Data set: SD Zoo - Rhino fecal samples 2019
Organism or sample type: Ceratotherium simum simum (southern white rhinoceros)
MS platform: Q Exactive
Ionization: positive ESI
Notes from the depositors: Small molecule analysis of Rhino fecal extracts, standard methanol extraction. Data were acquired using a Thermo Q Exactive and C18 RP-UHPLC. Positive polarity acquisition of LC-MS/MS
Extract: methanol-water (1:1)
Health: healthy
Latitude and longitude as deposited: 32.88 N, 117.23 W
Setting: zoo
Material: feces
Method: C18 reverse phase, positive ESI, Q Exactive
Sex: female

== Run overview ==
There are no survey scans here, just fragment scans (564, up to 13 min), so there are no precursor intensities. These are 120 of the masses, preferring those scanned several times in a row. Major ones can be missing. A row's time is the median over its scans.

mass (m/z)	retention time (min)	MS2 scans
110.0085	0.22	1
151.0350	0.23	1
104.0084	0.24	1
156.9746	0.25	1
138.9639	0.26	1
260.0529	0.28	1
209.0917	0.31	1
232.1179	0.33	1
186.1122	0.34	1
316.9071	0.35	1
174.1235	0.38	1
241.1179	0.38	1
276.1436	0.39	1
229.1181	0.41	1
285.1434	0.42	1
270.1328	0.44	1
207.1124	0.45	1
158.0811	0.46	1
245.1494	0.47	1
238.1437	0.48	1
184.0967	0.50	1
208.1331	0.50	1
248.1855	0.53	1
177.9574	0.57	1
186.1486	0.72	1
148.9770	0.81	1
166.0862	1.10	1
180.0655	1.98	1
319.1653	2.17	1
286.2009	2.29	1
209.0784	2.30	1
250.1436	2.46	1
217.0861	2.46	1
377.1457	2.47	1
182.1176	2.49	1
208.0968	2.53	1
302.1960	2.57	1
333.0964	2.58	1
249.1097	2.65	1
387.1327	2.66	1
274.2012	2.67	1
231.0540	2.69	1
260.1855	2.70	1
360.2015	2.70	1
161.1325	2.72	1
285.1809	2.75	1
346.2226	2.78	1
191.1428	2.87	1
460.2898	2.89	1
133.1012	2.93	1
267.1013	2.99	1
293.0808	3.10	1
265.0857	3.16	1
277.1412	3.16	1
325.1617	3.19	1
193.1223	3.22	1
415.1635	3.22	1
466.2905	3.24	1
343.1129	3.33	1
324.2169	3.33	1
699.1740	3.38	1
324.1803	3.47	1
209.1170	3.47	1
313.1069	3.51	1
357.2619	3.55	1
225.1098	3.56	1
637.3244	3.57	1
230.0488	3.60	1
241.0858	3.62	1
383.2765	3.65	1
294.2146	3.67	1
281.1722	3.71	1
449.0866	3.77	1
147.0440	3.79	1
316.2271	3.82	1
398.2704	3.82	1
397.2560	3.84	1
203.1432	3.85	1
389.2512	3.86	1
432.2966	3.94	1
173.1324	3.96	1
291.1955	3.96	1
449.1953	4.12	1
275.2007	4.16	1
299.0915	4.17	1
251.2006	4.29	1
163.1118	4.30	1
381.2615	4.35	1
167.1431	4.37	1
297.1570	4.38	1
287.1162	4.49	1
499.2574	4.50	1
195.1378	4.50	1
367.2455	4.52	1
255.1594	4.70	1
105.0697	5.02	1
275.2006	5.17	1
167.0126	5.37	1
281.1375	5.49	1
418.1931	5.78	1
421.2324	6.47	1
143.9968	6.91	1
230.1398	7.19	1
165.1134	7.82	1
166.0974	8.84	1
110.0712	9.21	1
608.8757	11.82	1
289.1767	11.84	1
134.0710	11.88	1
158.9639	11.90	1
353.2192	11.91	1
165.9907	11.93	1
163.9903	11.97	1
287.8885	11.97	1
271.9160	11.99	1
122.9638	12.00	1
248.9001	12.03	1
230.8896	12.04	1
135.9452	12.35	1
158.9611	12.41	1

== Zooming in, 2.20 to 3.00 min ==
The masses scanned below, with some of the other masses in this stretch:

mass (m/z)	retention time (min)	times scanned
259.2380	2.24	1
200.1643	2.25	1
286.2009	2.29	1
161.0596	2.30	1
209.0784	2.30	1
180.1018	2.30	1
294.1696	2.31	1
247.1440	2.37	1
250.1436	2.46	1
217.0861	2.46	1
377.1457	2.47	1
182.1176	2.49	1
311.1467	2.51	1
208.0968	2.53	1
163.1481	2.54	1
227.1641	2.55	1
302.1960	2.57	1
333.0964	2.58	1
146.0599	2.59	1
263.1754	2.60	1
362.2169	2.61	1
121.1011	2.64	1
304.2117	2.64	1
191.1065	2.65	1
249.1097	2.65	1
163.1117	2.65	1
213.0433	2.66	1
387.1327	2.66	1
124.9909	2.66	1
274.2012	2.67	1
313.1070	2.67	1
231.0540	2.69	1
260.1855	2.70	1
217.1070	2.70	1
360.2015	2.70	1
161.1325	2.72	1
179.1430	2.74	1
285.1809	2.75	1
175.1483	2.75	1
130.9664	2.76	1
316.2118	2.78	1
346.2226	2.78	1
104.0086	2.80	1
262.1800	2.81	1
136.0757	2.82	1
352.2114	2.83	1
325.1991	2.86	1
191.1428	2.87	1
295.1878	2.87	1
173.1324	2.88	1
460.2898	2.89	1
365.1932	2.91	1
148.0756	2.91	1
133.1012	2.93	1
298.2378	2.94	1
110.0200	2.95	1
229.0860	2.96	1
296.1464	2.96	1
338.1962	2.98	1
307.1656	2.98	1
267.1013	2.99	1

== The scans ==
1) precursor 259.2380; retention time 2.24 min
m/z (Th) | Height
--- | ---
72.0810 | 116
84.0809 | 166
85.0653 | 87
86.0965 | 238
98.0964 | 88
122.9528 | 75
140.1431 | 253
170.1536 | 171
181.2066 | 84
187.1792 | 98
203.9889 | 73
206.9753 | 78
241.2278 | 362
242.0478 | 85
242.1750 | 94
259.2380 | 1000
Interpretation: C14H31N2O2+; most likely C14H30N2O2 as [M+H]+. No structure assigned. (p = 0.84).
Fragment ions:
  72.0810 = C4H10N+
  84.0809 = C5H10N+
  85.0653 = C5H9O+
  86.0965 = C5H12N+
  98.0964 = C6H12N+
  140.1431 = C9H18N+
  170.1536 = C10H20NO+
  241.2278 = C14H29N2O+
  259.2380 = precursor

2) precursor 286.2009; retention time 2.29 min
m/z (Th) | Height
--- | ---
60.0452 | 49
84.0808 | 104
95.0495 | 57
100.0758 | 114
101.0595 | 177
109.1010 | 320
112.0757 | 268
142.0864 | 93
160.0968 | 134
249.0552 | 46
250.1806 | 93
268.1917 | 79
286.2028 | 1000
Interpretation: Composition C15H28NO4+; not identified further. (p = 1.00).
Fragment ions:
  60.0452 = C2H6NO+
  84.0808 = C5H10N+
  95.0495 = C6H7O+
  100.0758 = C5H10NO+
  101.0595 = C5H9O2+
  109.1010 = C8H13+
  112.0757 = C6H10NO+
  142.0864 = C7H12NO2+
  160.0968 = C7H14NO3+
  250.1806 = C15H24NO2+
  268.1917 = C15H26NO3+
  286.2028 = precursor

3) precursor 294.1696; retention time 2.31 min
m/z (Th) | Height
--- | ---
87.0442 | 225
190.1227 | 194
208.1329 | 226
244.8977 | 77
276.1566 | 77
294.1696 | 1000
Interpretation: Composition C16H24NO4+; not identified further. (p = 0.98).
Fragment ions:
  87.0442 = C4H7O2+
  190.1227 = C12H16NO+
  208.1329 = C12H18NO2+
  294.1696 = precursor

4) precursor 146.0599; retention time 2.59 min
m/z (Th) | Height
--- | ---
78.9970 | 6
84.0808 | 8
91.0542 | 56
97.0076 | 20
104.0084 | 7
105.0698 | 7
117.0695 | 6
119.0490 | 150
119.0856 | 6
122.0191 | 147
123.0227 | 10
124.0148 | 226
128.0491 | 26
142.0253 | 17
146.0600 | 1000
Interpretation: Composition C9H8NO+; not identified further.

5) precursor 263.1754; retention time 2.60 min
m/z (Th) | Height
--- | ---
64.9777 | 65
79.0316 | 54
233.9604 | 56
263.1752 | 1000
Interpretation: Ion formula probably C15H23N2O2+.

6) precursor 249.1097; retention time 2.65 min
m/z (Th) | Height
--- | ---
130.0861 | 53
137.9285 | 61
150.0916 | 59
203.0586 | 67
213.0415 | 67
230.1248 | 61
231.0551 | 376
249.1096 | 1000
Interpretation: Fragments with one fitting formula: 130.0861 C6H12NO2+.

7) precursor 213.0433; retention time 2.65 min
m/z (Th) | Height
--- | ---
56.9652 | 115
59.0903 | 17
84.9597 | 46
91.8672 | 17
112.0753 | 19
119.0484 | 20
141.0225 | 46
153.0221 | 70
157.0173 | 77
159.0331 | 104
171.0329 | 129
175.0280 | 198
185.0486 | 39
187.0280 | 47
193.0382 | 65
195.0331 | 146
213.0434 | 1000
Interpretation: Likely calcium adduct ion: CaC8H13O4+. (p = 0.94)

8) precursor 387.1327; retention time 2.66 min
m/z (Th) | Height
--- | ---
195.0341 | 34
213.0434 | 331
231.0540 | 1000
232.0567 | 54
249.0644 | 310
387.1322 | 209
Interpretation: Tentative formulas, best first: C15H23N4O6S+ 0.15.

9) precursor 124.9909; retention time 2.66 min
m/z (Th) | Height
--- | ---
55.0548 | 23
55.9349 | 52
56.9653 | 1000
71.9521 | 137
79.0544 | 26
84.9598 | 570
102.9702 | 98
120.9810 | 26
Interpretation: Reads as inorganic or metal-containing ion. (p = 0.80)

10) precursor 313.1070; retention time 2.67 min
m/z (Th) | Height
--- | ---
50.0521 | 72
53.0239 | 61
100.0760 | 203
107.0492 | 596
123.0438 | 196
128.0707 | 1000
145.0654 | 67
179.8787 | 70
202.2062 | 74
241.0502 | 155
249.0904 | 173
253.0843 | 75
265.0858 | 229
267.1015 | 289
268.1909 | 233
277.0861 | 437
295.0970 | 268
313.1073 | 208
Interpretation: Composition C18H17O5+; not identified further. (p = 0.99).
Fragment ions:
  107.0492 = C7H7O+
  123.0438 = C7H7O2+
  145.0654 = C10H9O+
  241.0502 = C14H9O4+
  249.0904 = C17H13O2+
  265.0858 = C17H13O3+
  267.1015 = C17H15O3+
  277.0861 = C18H13O3+
  295.0970 = C18H15O4+
  313.1073 = precursor

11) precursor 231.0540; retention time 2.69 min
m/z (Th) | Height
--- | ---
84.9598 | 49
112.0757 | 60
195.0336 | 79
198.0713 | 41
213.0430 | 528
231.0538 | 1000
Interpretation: Likely calcium adduct ion: CaC8H15O5+. (p = 0.82)

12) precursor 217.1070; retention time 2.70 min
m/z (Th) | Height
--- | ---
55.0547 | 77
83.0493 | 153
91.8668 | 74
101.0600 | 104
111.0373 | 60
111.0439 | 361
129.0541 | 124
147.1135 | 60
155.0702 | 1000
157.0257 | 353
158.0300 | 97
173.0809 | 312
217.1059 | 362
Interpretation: C10H17O5+; most likely C10H16O5 as [M+H]+. No structure assigned. (p = 0.80).
Fragment ions:
  55.0547 = C4H7+
  83.0493 = C5H7O+
  101.0600 = C5H9O2+
  111.0439 = C6H7O2+
  129.0541 = C6H9O3+
  155.0702 = C8H11O3+
  173.0809 = C8H13O4+
  217.1059 = precursor

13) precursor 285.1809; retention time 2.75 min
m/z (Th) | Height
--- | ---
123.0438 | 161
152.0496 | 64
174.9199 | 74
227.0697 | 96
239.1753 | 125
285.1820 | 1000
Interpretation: Ion formula probably C14H25N2O4+. (p = 0.71).
Fragment ions:
  123.0438 = C7H7O2+
  152.0496 = C11H6N+
  239.1753 = C13H23N2O2+
  285.1820 = precursor

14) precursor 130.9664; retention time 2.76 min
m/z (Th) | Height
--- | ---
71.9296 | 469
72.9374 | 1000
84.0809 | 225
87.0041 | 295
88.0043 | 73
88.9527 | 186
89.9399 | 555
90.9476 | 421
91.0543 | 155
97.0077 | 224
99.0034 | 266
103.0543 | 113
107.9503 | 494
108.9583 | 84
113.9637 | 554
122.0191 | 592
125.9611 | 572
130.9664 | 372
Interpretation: Likely iron adduct ion: FeC2H5NO2+. (p = 0.97)

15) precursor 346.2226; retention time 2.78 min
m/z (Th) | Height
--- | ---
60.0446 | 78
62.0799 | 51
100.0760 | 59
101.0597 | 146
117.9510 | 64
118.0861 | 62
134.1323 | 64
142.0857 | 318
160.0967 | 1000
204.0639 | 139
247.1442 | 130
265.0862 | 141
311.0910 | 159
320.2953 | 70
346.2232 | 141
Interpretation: Ion formula probably C17H32NO6+. Another ion of the same compound would help confirm this. (p = 0.61).
Fragment ions:
  60.0446 = C2H6NO+
  100.0760 = C5H10NO+
  101.0597 = C5H9O2+
  118.0861 = C5H12NO2+
  142.0857 = C7H12NO2+
  160.0967 = C7H14NO3+
  346.2232 = precursor

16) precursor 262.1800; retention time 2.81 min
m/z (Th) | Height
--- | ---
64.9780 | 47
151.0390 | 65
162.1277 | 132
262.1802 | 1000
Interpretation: C16H24NO2+; most likely C16H23NO2 as [M+H]+. No structure assigned. (p = 0.74).
Fragment ions:
  162.1277 = C11H16N+
  262.1802 = precursor

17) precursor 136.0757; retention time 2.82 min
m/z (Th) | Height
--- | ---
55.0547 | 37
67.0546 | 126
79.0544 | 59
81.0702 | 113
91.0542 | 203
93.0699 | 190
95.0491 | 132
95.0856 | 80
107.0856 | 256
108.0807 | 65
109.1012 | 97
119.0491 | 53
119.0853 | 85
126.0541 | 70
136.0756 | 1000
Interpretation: Composition C8H10NO+; not identified further. (p = 1.00).
Fragment ions:
  55.0547 = C4H7+
  67.0546 = C5H7+
  79.0544 = C6H7+
  81.0702 = C6H9+
  91.0542 = C7H7+
  93.0699 = C7H9+
  95.0491 = C6H7O+
  108.0807 = C7H10N+
  119.0491 = C8H7O+
  136.0756 = precursor

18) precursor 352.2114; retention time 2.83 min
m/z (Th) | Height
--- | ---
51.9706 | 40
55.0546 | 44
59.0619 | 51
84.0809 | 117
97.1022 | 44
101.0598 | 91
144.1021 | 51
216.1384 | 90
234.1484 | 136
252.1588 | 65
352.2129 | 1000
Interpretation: Ion formula probably C19H30NO5+. A better scan would help confirm this. (p = 0.69).
Fragment ions:
  55.0546 = C4H7+
  84.0809 = C5H10N+
  97.1022 = C7H13+
  101.0598 = C5H9O2+
  144.1021 = C7H14NO2+
  216.1384 = C14H18NO+
  234.1484 = C14H20NO2+
  252.1588 = C14H22NO3+
  352.2129 = precursor

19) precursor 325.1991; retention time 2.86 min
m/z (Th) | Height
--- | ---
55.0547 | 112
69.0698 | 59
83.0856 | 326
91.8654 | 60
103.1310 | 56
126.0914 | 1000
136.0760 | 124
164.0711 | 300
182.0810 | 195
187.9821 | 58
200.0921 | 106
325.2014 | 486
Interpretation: Fragments with one fitting formula: 136.0760 C8H10NO+, 126.0914 C7H12NO+, 83.0856 C6H11+, 69.0698 C5H9+, 55.0547 C4H7+.

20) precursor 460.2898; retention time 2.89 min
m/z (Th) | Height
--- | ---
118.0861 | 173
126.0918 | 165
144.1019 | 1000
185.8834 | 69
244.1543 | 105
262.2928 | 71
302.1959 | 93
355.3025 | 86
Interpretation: Tentative formulas, best first: C23H42NO8+ 0.73. Under C23H42NO8+: fragment formulas: 302.1959 C15H28NO5+, 244.1543 C12H22NO4+.

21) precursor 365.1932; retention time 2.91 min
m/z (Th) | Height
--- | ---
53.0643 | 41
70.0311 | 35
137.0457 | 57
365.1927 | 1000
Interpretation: Ion formula probably C18H30NaO6+. A better scan would help confirm this.

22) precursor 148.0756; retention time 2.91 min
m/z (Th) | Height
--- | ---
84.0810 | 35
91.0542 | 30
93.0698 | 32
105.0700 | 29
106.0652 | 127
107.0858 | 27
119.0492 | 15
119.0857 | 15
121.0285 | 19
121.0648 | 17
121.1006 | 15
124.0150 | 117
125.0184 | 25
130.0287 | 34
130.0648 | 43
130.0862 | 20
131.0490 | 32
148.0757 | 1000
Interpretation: Composition C9H10NO+; not identified further. (p = 0.98).
Ranked candidates for C9H9NO [M+H]+:
  O=C1CCc2ccccc2N1 (0.13)
  2,3-dihydro-1H-quinolin-4-one, O=C1CCNc2ccccc21 (0.04)
  Indole-3-carbinol, OCc1c[nH]c2ccccc12 (0.04)
  none of these (0.79)
Fragment ions:
  91.0542 = C7H7+
  93.0698 = C7H9+
  105.0700 = C8H9+
  106.0652 = C7H8N+
  119.0492 = C8H7O+
  121.0648 = C8H9O+
  130.0648 = C9H8N+
  131.0490 = C9H7O+
  148.0757 = precursor

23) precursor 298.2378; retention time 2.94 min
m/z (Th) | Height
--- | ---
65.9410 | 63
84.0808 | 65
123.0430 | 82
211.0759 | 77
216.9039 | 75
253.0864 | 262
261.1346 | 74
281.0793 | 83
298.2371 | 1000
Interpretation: Ion formula probably C17H32NO3+. A better scan would help confirm this.

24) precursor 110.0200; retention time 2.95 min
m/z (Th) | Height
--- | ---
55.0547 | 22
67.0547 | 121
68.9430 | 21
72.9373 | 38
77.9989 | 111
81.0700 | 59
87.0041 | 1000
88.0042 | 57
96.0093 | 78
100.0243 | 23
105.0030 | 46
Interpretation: Not annotated.

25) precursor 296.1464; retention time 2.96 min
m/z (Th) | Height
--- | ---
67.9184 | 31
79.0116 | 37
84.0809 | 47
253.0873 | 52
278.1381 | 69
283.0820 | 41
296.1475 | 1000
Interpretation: Composition C13H23NNaO5+; not identified further. Another ion of the same compound would help confirm this.

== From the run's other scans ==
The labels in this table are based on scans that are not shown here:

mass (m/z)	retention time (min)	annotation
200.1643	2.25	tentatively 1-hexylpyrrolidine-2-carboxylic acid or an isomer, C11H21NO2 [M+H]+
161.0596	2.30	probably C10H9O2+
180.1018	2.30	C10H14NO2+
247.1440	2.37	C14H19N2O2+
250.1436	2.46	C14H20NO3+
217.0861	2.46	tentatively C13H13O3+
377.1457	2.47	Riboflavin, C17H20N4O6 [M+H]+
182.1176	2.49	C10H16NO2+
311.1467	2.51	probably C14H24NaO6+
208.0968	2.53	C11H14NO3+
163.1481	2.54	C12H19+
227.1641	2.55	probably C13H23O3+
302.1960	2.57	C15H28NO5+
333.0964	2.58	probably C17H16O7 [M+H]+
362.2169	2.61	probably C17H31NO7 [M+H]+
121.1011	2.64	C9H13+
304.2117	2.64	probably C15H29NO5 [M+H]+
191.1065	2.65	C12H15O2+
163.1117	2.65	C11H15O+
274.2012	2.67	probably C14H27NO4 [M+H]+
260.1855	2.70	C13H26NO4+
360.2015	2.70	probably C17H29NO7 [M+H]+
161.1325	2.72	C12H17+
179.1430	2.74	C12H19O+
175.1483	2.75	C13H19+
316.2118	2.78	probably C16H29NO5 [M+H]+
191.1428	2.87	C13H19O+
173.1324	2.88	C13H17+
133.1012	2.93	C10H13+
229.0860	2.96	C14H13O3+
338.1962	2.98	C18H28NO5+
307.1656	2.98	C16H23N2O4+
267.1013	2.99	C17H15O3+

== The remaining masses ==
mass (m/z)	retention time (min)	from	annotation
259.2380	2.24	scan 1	probably C14H30N2O2 [M+H]+
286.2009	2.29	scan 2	C15H28NO4+
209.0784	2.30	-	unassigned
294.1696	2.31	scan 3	C16H24NO4+
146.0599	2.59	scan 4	probably C9H8NO+
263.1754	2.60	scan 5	tentatively C15H23N2O2+
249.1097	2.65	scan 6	unassigned
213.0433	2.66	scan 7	probably a calcium adduct ion
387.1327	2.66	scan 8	unassigned
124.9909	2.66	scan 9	probably an inorganic or metal-containing ion
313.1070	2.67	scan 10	C18H17O5+
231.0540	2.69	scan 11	probably a calcium adduct ion
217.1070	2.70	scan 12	probably C10H16O5 [M+H]+
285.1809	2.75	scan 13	tentatively C14H25N2O4+
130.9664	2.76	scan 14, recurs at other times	probably an iron adduct ion (perhaps background, or a peak's tail)
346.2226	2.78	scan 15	tentatively C17H32NO6+
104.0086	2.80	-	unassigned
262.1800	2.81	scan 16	probably C16H23NO2 [M+H]+
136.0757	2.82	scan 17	C8H10NO+
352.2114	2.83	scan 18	tentatively C19H30NO5+
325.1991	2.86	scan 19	unassigned
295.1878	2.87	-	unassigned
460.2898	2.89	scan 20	unassigned
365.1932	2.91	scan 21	tentatively C18H30NaO6+
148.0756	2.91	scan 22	C9H10NO+
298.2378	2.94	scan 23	tentatively C17H32NO3+
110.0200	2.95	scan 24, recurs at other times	unassigned (perhaps background, or a peak's tail)
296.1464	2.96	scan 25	probably C13H23NNaO5+